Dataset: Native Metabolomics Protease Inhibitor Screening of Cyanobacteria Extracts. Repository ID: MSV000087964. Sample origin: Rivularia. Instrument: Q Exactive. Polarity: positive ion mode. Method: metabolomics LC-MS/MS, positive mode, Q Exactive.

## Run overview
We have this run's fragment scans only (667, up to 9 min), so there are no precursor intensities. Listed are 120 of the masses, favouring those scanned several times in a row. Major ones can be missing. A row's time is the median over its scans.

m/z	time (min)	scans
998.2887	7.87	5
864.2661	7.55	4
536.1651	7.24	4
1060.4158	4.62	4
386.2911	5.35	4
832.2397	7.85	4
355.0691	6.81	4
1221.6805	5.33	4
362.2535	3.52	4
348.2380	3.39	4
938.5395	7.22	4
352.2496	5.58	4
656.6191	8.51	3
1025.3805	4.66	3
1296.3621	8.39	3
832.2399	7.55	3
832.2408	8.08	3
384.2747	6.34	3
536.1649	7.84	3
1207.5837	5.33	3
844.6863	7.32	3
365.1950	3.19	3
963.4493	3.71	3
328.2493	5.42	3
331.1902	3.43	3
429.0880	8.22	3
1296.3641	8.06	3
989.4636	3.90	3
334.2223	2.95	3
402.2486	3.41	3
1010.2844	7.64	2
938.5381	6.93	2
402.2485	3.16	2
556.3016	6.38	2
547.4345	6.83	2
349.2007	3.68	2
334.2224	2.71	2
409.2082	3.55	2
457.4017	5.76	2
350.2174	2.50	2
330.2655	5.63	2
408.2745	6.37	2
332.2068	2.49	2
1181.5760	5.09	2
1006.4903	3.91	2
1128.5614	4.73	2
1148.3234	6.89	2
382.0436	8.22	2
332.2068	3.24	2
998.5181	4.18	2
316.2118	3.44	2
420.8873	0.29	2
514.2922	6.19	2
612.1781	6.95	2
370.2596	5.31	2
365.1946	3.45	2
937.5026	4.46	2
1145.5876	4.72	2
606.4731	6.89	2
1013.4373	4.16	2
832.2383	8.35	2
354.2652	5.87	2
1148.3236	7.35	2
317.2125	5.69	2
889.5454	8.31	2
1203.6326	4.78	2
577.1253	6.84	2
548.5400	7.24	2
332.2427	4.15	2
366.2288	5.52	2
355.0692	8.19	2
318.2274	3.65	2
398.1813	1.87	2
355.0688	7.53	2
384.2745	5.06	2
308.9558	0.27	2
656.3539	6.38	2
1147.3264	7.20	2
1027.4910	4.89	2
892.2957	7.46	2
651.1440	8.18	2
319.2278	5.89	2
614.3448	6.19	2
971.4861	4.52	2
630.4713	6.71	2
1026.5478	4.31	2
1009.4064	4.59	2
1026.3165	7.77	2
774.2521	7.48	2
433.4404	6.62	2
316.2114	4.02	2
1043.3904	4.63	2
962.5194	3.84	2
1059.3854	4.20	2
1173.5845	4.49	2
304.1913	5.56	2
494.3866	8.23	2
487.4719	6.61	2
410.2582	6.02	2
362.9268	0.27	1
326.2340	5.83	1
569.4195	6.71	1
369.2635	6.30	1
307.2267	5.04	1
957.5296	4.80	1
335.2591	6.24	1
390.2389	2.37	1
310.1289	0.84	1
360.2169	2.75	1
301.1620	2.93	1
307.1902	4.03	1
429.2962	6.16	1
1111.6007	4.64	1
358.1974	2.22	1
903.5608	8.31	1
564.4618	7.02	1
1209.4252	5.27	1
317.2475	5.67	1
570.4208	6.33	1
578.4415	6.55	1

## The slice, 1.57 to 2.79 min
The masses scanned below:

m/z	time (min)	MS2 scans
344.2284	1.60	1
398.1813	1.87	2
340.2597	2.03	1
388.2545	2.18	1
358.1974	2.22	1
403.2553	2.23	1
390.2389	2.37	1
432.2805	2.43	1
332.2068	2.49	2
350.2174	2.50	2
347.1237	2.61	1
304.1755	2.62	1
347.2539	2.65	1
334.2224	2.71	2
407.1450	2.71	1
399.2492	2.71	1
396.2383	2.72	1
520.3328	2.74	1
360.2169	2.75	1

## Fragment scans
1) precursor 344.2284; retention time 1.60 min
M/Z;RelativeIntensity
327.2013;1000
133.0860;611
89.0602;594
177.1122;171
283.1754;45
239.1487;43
Best structure, with high confidence: heptaethylene glycol, OCCOCCOCCOCCOCCOCCOCCO (C14H30O8, [M+NH4]+). Confidence 0.95. Class: Organooxygen compounds.
Ranked candidates for C14H30O8 [M+NH4]+: heptaethylene glycol, OCCOCCOCCOCCOCCOCCOCCO: 0.95 | other: 0.05
Fragment ions: m/z 89.0602 C4H9O2+ from *CCOCCO | m/z 133.0860 C6H13O3+ from *CCOCCOCCO | m/z 177.1122 C8H17O4+ from *CCOCCOCCOCCO | m/z 239.1487 C10H23O6+ from *OCCOCCOCCOCCOCCO | m/z 283.1754 C12H27O7+ from *OCCOCCOCCOCCOCCOCCO | m/z 327.2013 C14H31O8+ loss of NH3

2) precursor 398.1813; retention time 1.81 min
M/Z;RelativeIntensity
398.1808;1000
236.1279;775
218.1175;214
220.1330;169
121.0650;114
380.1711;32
Tentatively Dragocin A, COc1ccc(C2OCC3(OC)OC(OC4C(O)CN(C)C24)C(O)C3O)cc1 or a related isomer (C19H27NO8, [M+H]+). Confidence 0.61.
Fragment ions: m/z 121.0650 C8H9O+ | m/z 218.1175 C13H16NO2+ loss of C6H12O6 | m/z 220.1330 C13H18NO2+ loss of C6H10O6 | m/z 236.1279 C13H18NO3+ loss of C6H10O5 | m/z 380.1711 C19H26NO7+ loss of H2O | m/z 398.1808 C19H28NO8+ (precursor)

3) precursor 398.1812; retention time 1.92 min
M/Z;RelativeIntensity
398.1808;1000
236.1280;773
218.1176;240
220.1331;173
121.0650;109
The ion is C19H28NO8+. Confidence 0.96.
Fragment ions: m/z 121.0650 C8H9O+ | m/z 218.1176 C13H16NO2+ loss of C6H12O6 | m/z 220.1331 C13H18NO2+ loss of C6H10O6 | m/z 236.1280 C13H18NO3+ loss of C6H10O5 | m/z 398.1808 C19H28NO8+ (precursor)

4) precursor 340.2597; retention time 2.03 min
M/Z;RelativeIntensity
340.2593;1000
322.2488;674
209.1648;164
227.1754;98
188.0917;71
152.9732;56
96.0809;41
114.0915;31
Likely O=C1CCCCCNC(=O)CCCCCNC(=O)CCCCCN1 (C18H33N3O3, [M+H]+). Confidence 0.73.
Ranked candidates for C18H33N3O3 [M+H]+: O=C1CCCCCNC(=O)CCCCCNC(=O)CCCCCN1: 0.73 | other: 0.27
Fragment ions: m/z 96.0809 C6H10N+ | m/z 114.0915 C6H12NO+ | m/z 209.1648 C12H21N2O+ loss of C6H13NO2 | m/z 227.1754 C12H23N2O2+ loss of C6H11NO | m/z 322.2488 C18H32N3O2+ loss of H2O | m/z 340.2593 C18H34N3O3+ (precursor)

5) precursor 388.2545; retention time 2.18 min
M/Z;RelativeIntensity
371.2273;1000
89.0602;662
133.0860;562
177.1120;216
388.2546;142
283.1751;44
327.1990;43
Best structure, with high confidence: Octaethylene glycol, OCCOCCOCCOCCOCCOCCOCCOCCO (C16H34O9, [M+NH4]+). Confidence 0.92. Class: Organooxygen compounds.
Ranked candidates for C16H34O9 [M+NH4]+: Octaethylene glycol, OCCOCCOCCOCCOCCOCCOCCOCCO: 0.92 | other: 0.08
Fragment ions: m/z 89.0602 C4H9O2+ from *CCOCCO | m/z 133.0860 C6H13O3+ from *CCOCCOCCO | m/z 177.1120 C8H17O4+ from *CCOCCOCCOCCO | m/z 283.1751 C12H27O7+ from *OCCOCCOCCOCCOCCOCCO | m/z 371.2273 C16H35O9+ loss of NH3 | m/z 388.2546 C16H38NO9+ (precursor)

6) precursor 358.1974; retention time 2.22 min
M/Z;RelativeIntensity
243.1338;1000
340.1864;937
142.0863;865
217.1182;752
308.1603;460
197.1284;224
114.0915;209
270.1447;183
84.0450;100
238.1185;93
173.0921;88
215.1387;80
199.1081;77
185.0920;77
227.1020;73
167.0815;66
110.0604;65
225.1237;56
Ion C16H28N3O6+, likely [M+H]+ of C16H27N3O6; structure open. Confidence 0.94. Class: Carboxylic acids and derivatives.
Fragment ions: m/z 84.0450 C4H6NO+ | m/z 110.0604 C6H8NO+ | m/z 114.0915 C6H12NO+ | m/z 142.0863 C7H12NO2+ | m/z 167.0815 C8H11N2O2+ loss of C8H17NO4 | m/z 173.0921 C7H13N2O3+ loss of C9H15NO3 | m/z 185.0920 C8H13N2O3+ loss of C8H15NO3 | m/z 197.1284 C10H17N2O2+ loss of C6H11NO4 | m/z 199.1081 C9H15N2O3+ loss of C7H13NO3 | m/z 215.1387 C10H19N2O3+ loss of C6H9NO3 | m/z 217.1182 C9H17N2O4+ loss of C7H11NO2 | m/z 225.1237 C11H17N2O3+ loss of C5H11NO3 | m/z 227.1020 C10H15N2O4+ loss of C6H13NO2 | m/z 238.1185 C11H16N3O3+ loss of C5H12O3 | m/z 243.1338 C11H19N2O4+ loss of C5H9NO2 | m/z 270.1447 C12H20N3O4+ loss of C4H8O2 | m/z 308.1603 C15H22N3O4+ | m/z 340.1864 C16H26N3O5+ loss of H2O

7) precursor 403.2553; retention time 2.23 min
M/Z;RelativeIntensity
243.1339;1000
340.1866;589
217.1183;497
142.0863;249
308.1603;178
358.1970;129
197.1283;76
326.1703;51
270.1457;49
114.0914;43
Ion formula probably C18H35N4O6+. Confidence 0.70.
Fragment ions: m/z 114.0914 C6H12NO+ | m/z 142.0863 C7H12NO2+ | m/z 197.1283 C10H17N2O2+ | m/z 217.1183 C9H17N2O4+ loss of C9H18N2O2 | m/z 243.1339 C11H19N2O4+ loss of C7H16N2O2 | m/z 270.1457 C12H20N3O4+ loss of C6H15NO2 | m/z 308.1603 C15H22N3O4+ | m/z 326.1703 C15H24N3O5+ | m/z 340.1866 C16H26N3O5+ | m/z 358.1970 C16H28N3O6+ loss of C2H7N

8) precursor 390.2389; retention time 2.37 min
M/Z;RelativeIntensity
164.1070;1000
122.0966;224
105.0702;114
Ion C21H32N3O4+, likely [M+H]+ of C21H31N3O4; structure open. Confidence 0.70.
Fragment ions: m/z 105.0702 C8H9+ | m/z 122.0966 C8H12N+ | m/z 164.1070 C10H14NO+

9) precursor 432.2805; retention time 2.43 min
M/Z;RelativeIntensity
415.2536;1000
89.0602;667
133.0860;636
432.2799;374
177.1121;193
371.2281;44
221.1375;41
Likely Nonaethylene glycol, OCCOCCOCCOCCOCCOCCOCCOCCOCCO (C18H38O10, [M+NH4]+). Confidence 0.87. Class: Organooxygen compounds.
Ranked candidates for C18H38O10 [M+NH4]+: Nonaethylene glycol, OCCOCCOCCOCCOCCOCCOCCOCCOCCO: 0.87 | other: 0.13
Fragment ions: m/z 89.0602 C4H9O2+ from *CCOCCO | m/z 133.0860 C6H13O3+ from *CCOCCOCCO | m/z 177.1121 C8H17O4+ from *CCOCCOCCOCCO | m/z 371.2281 C16H35O9+ from *OCCOCCOCCOCCOCCOCCOCCOCCO | m/z 415.2536 C18H39O10+ loss of NH3 | m/z 432.2799 C18H42NO10+ (precursor)

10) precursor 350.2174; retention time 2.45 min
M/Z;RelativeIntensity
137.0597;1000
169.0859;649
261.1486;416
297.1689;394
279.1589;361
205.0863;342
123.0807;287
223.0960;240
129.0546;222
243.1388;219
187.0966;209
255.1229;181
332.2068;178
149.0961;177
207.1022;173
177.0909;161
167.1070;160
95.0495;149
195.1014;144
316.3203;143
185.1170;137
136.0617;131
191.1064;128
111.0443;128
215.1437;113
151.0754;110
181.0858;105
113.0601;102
Ion C16H32NO7+, likely [M+NH4]+ of C16H28O7; structure open. Confidence 0.92.
Fragment ions: m/z 95.0495 C6H7O+ | m/z 111.0443 C6H7O2+ | m/z 113.0601 C6H9O2+ | m/z 123.0807 C8H11O+ | m/z 129.0546 C6H9O3+ | m/z 137.0597 C8H9O2+ | m/z 149.0961 C10H13O+ | m/z 151.0754 C9H11O2+ | m/z 167.1070 C10H15O2+ | m/z 169.0859 C9H13O3+ | m/z 177.0909 C11H13O2+ | m/z 181.0858 C10H13O3+ | m/z 185.1170 C10H17O3+ loss of C6H15NO4 | m/z 187.0966 C9H15O4+ loss of C7H17NO3 | m/z 191.1064 C12H15O2+ | m/z 215.1437 C15H19O+ | m/z 255.1229 C13H19O5+ | m/z 261.1486 C16H21O3+ | m/z 279.1589 C16H23O4+ | m/z 297.1689 C16H25O5+ loss of 2 H2O + NH3 | m/z 332.2068 C16H30NO6+ loss of H2O

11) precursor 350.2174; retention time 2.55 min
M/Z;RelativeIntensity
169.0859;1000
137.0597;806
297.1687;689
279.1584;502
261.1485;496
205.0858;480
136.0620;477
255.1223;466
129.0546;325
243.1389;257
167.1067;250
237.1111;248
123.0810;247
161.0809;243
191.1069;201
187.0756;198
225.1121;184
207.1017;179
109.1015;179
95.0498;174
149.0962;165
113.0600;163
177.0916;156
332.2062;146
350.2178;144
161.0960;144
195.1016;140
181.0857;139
Ion C16H32NO7+, likely [M+NH4]+ of C16H28O7; structure open. Confidence 0.92.
Fragment ions: m/z 95.0498 C6H7O+ | m/z 109.1015 C8H13+ | m/z 113.0600 C6H9O2+ | m/z 123.0810 C8H11O+ | m/z 129.0546 C6H9O3+ | m/z 137.0597 C8H9O2+ | m/z 149.0962 C10H13O+ | m/z 161.0809 C7H13O4+ loss of C9H19NO3 | m/z 161.0960 C11H13O+ | m/z 167.1067 C10H15O2+ | m/z 169.0859 C9H13O3+ | m/z 177.0916 C11H13O2+ | m/z 181.0857 C10H13O3+ | m/z 187.0756 C12H11O2+ | m/z 191.1069 C12H15O2+ | m/z 255.1223 C13H19O5+ | m/z 261.1485 C16H21O3+ | m/z 279.1584 C16H23O4+ | m/z 297.1687 C16H25O5+ loss of 2 H2O + NH3 | m/z 332.2062 C16H30NO6+ loss of H2O | m/z 350.2178 C16H32NO7+ (precursor)

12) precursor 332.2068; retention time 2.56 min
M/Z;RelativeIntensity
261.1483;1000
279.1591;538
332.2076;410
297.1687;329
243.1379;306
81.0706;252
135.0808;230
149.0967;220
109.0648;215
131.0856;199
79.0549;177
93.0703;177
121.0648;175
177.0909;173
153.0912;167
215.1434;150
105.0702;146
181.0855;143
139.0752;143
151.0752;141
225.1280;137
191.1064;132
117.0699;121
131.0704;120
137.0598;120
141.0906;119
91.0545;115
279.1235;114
Ion formula probably C16H30NO6+. Confidence 0.59.
Fragment ions: m/z 79.0549 C6H7+ | m/z 81.0706 C6H9+ | m/z 91.0545 C7H7+ | m/z 93.0703 C7H9+ | m/z 105.0702 C8H9+ | m/z 109.0648 C7H9O+ | m/z 117.0699 C9H9+ | m/z 121.0648 C8H9O+ | m/z 131.0704 C6H11O3+ | m/z 131.0856 C10H11+ | m/z 135.0808 C9H11O+ | m/z 137.0598 C8H9O2+ | m/z 139.0752 C8H11O2+ loss of C8H19NO4 | m/z 141.0906 C8H13O2+ loss of C8H17NO4 | m/z 149.0967 C10H13O+ | m/z 151.0752 C9H11O2+ | m/z 153.0912 C9H13O2+ loss of C7H17NO4 | m/z 177.0909 C11H13O2+ | m/z 181.0855 C10H13O3+ | m/z 215.1434 C15H19O+ | m/z 243.1379 C16H19O2+ | m/z 261.1483 C16H21O3+ | m/z 279.1591 C16H23O4+ loss of 2 H2O + NH3 | m/z 297.1687 C16H25O5+ loss of H2O + NH3 | m/z 332.2076 C16H30NO6+ (precursor)

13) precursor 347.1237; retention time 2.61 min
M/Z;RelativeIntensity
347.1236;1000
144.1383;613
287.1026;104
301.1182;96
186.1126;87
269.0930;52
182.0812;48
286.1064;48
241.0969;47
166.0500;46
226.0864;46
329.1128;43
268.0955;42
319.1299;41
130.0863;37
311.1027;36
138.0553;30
Ion C17H19N2O6+, likely [M+H]+ of C17H18N2O6; structure open.

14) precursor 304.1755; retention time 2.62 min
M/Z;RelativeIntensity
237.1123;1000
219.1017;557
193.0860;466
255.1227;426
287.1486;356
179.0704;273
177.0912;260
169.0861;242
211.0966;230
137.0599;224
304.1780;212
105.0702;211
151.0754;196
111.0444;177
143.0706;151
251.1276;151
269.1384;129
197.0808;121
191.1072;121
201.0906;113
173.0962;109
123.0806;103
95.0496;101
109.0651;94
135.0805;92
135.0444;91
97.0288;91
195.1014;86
Ion C14H26NO6+, likely [M+NH4]+ of C14H22O6; structure open. Confidence 0.99.
Fragment ions: m/z 95.0496 C6H7O+ | m/z 97.0288 C5H5O2+ | m/z 105.0702 C8H9+ | m/z 109.0651 C7H9O+ loss of C7H17NO5 | m/z 111.0444 C6H7O2+ loss of C8H19NO4 | m/z 123.0806 C8H11O+ loss of C6H15NO5 | m/z 135.0444 C8H7O2+ | m/z 135.0805 C9H11O+ | m/z 137.0599 C8H9O2+ | m/z 143.0706 C7H11O3+ loss of C7H15NO3 | m/z 151.0754 C9H11O2+ | m/z 169.0861 C9H13O3+ loss of C5H13NO3 | m/z 173.0962 C12H13O+ | m/z 177.0912 C11H13O2+ | m/z 191.1072 C12H15O2+ | m/z 193.0860 C11H13O3+ | m/z 195.1014 C11H15O3+ | m/z 201.0906 C13H13O2+ | m/z 211.0966 C11H15O4+ | m/z 219.1017 C13H15O3+ | m/z 237.1123 C13H17O4+ | m/z 251.1276 C14H19O4+ loss of 2 H2O + NH3 | m/z 255.1227 C13H19O5+ | m/z 269.1384 C14H21O5+ loss of H2O + NH3 | m/z 287.1486 C14H23O6+ loss of NH3 | m/z 304.1780 C14H26NO6+ (precursor)

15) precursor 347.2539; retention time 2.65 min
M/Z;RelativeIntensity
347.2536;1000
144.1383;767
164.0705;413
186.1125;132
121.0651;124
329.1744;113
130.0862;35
Ion C17H35N2O5+; neutral C17H34N2O5, RDBE 2; structure open.
Fragment ions: m/z 121.0651 C8H9O+ | m/z 130.0862 C6H12NO2+ | m/z 144.1383 C8H18NO+ | m/z 164.0705 C9H10NO2+ | m/z 186.1125 C9H16NO3+ loss of C8H19NO2 | m/z 347.2536 C17H35N2O5+ (precursor)

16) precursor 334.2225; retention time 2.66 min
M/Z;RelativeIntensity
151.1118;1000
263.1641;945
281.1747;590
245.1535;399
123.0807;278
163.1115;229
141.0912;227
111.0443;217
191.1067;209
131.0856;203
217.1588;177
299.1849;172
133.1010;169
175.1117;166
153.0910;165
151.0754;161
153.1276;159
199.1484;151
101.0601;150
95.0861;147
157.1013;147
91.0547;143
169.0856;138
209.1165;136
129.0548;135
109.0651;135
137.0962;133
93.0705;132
Ion C16H32NO6+, likely [M+NH4]+ of C16H28O6; structure open. Confidence 0.98.
Fragment ions: m/z 91.0547 C7H7+ | m/z 93.0705 C7H9+ | m/z 95.0861 C7H11+ | m/z 101.0601 C5H9O2+ | m/z 109.0651 C7H9O+ | m/z 111.0443 C6H7O2+ | m/z 123.0807 C8H11O+ | m/z 129.0548 C6H9O3+ | m/z 131.0856 C10H11+ | m/z 133.1010 C10H13+ | m/z 137.0962 C9H13O+ | m/z 141.0912 C8H13O2+ loss of C8H19NO4 | m/z 151.0754 C9H11O2+ | m/z 151.1118 C10H15O+ | m/z 153.0910 C9H13O2+ | m/z 153.1276 C10H17O+ loss of C6H15NO5 | m/z 157.1013 C12H13+ | m/z 163.1115 C11H15O+ | m/z 169.0856 C9H13O3+ | m/z 175.1117 C12H15O+ | m/z 199.1484 C15H19+ | m/z 217.1588 C15H21O+ | m/z 245.1535 C16H21O2+ | m/z 263.1641 C16H23O3+ | m/z 281.1747 C16H25O4+ loss of 2 H2O + NH3 | m/z 299.1849 C16H27O5+ loss of H2O + NH3

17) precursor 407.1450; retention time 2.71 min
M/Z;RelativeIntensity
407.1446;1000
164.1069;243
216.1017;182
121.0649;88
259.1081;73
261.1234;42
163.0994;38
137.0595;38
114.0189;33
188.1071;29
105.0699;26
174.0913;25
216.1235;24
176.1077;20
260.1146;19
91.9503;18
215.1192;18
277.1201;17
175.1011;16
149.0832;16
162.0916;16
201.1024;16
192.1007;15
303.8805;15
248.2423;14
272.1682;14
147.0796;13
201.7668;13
Ranked ion formulas (unconfirmed): C19H23N2O8+ 0.78. If right, neutral C19H22N2O8, [M+H]+. Under C19H23N2O8+: peaks explained: 261.1234 C14H17N2O3+, 259.1081 C14H15N2O3+, 216.1235 C10H18NO4+, 216.1017 C13H14NO2+, 201.1024 C12H13N2O+, 188.1071 C12H14NO+, 176.1077 C11H14NO+, 174.0913 C11H12NO+, 164.1069 C10H14NO+, 162.0916 C10H12NO+, 147.0796 C10H11O+, 137.0595 C8H9O2+, 121.0649 C8H9O+, 114.0189 C4H4NO3+, 105.0699 C8H9+.

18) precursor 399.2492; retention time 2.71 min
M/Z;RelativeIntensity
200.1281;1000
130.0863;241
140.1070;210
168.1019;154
The ion is C20H35N2O6+. Confidence 0.99. Class: Carboxylic acids and derivatives.
Fragment ions: m/z 130.0863 C6H12NO2+ | m/z 140.1070 C8H14NO+ | m/z 168.1019 C9H14NO2+ | m/z 200.1281 C10H18NO3+ loss of C10H17NO3

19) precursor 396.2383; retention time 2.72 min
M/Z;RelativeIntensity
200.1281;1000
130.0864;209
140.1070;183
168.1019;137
Ion formula probably C21H34NO6+. Confidence 0.69.
Fragment ions: m/z 130.0864 C6H12NO2+ | m/z 140.1070 C8H14NO+ | m/z 168.1019 C9H14NO2+ | m/z 200.1281 C10H18NO3+ loss of C11H16O3

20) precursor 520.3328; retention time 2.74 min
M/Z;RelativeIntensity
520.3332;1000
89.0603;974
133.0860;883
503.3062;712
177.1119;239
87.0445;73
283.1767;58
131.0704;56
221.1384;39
Level 3: C22H46O12 | [M+NH4]+ | undecaethylene glycol or isomer | OCCOCCOCCOCCOCCOCCOCCOCCOCCOCCOCCO.
Fragment ions: m/z 87.0445 C4H7O2+ | m/z 89.0603 C4H9O2+ | m/z 131.0704 C6H11O3+ | m/z 133.0860 C6H13O3+ | m/z 177.1119 C8H17O4+ | m/z 221.1384 C10H21O5+ | m/z 503.3062 C22H47O12+ loss of NH3 | m/z 520.3332 C22H50NO12+ (precursor)

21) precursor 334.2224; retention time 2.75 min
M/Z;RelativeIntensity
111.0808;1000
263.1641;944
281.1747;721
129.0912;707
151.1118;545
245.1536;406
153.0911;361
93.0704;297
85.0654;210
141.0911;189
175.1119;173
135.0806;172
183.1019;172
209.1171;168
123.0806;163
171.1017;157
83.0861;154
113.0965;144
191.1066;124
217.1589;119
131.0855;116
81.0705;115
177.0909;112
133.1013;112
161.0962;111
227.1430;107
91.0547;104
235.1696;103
Ion C16H32NO6+, likely [M+NH4]+ of C16H28O6; structure open. Confidence 0.99.
Fragment ions: m/z 81.0705 C6H9+ | m/z 83.0861 C6H11+ | m/z 85.0654 C5H9O+ | m/z 91.0547 C7H7+ | m/z 93.0704 C7H9+ | m/z 111.0808 C7H11O+ | m/z 113.0965 C7H13O+ | m/z 123.0806 C8H11O+ | m/z 129.0912 C7H13O2+ | m/z 131.0855 C10H11+ | m/z 133.1013 C10H13+ | m/z 135.0806 C9H11O+ | m/z 141.0911 C8H13O2+ loss of C8H19NO4 | m/z 151.1118 C10H15O+ | m/z 153.0911 C9H13O2+ | m/z 161.0962 C11H13O+ | m/z 171.1017 C9H15O3+ loss of C7H17NO3 | m/z 175.1119 C12H15O+ | m/z 177.0909 C11H13O2+ | m/z 183.1019 C10H15O3+ | m/z 217.1589 C15H21O+ | m/z 235.1696 C15H23O2+ | m/z 245.1536 C16H21O2+ | m/z 263.1641 C16H23O3+ | m/z 281.1747 C16H25O4+ loss of 2 H2O + NH3

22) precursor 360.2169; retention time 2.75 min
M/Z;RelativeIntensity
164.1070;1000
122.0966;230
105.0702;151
The ion is C21H30NO4+. Confidence 0.93.
Fragment ions: m/z 105.0702 C8H9+ | m/z 122.0966 C8H12N+ | m/z 164.1070 C10H14NO+ loss of C11H16O3

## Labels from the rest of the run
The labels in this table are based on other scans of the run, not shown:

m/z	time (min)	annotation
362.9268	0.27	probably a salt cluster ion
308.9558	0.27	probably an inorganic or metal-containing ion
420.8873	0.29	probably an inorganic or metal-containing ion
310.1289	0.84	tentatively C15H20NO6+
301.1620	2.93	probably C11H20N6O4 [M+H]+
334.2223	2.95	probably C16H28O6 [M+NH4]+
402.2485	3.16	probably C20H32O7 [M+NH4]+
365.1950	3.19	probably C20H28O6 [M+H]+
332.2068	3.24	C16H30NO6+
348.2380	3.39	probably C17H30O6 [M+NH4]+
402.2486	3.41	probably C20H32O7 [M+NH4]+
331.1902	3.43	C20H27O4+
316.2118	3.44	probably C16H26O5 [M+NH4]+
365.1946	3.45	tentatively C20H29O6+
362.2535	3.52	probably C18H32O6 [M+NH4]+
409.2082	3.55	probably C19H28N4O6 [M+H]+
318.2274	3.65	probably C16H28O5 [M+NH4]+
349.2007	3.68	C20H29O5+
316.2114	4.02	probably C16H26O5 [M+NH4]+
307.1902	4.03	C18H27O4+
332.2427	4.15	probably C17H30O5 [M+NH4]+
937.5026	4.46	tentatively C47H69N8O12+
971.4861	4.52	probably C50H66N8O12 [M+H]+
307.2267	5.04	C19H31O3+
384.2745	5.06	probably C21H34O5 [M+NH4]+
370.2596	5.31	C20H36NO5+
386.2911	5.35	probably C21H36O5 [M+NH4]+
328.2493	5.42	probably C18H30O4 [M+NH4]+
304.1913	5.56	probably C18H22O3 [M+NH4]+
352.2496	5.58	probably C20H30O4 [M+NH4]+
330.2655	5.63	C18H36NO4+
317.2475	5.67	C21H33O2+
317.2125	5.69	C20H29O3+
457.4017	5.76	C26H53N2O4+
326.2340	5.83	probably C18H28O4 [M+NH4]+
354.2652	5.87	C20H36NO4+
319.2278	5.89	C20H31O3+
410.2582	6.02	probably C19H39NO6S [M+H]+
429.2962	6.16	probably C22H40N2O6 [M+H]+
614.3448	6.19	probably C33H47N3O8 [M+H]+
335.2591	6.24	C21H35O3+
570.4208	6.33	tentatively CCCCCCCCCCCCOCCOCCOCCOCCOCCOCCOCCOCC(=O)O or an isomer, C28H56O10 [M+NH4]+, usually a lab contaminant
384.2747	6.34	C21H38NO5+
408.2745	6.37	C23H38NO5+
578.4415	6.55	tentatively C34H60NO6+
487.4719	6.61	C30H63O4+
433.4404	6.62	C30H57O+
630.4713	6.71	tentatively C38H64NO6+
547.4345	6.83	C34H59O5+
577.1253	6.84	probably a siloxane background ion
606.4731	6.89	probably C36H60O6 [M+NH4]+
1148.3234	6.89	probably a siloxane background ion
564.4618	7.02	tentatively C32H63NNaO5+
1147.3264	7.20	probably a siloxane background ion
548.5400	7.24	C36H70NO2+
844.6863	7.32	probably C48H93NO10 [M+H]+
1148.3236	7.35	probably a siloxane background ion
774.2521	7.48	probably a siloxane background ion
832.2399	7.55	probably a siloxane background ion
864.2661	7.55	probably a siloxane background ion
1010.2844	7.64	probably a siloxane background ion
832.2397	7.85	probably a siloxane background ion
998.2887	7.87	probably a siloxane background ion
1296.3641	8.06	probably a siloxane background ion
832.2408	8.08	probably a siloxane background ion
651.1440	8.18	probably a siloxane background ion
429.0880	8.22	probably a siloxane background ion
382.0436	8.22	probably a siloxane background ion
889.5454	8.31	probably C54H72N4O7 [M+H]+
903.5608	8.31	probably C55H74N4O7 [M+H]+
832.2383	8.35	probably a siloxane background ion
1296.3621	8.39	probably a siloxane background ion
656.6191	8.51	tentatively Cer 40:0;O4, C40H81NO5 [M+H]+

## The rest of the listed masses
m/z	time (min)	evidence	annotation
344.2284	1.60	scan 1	heptaethylene glycol, C14H30O8 [M+NH4]+, usually a lab contaminant
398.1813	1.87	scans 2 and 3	tentatively Dragocin A or an isomer, C19H27NO8 [M+H]+
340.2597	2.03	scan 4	likely O=C1CCCCCNC(=O)CCCCCNC(=O)CCCCCN1, C18H33N3O3 [M+H]+, usually a lab contaminant
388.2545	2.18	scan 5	Octaethylene glycol, C16H34O9 [M+NH4]+, usually a lab contaminant
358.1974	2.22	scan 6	probably C16H27N3O6 [M+H]+
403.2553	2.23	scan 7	tentatively C18H35N4O6+
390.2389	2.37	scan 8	probably C21H31N3O4 [M+H]+
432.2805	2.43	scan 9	likely Nonaethylene glycol, C18H38O10 [M+NH4]+, usually a lab contaminant
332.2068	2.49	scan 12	tentatively C16H30NO6+
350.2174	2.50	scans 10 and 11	probably C16H28O7 [M+NH4]+
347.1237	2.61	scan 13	probably C17H18N2O6 [M+H]+
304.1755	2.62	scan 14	probably C14H22O6 [M+NH4]+
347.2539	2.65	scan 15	C17H35N2O5+
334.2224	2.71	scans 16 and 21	probably C16H28O6 [M+NH4]+
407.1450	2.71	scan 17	not assigned
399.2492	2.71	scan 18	C20H35N2O6+
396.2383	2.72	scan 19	tentatively C21H34NO6+
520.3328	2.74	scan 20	tentatively undecaethylene glycol or an isomer, C22H46O12 [M+NH4]+, usually a lab contaminant
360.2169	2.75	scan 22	C21H30NO4+
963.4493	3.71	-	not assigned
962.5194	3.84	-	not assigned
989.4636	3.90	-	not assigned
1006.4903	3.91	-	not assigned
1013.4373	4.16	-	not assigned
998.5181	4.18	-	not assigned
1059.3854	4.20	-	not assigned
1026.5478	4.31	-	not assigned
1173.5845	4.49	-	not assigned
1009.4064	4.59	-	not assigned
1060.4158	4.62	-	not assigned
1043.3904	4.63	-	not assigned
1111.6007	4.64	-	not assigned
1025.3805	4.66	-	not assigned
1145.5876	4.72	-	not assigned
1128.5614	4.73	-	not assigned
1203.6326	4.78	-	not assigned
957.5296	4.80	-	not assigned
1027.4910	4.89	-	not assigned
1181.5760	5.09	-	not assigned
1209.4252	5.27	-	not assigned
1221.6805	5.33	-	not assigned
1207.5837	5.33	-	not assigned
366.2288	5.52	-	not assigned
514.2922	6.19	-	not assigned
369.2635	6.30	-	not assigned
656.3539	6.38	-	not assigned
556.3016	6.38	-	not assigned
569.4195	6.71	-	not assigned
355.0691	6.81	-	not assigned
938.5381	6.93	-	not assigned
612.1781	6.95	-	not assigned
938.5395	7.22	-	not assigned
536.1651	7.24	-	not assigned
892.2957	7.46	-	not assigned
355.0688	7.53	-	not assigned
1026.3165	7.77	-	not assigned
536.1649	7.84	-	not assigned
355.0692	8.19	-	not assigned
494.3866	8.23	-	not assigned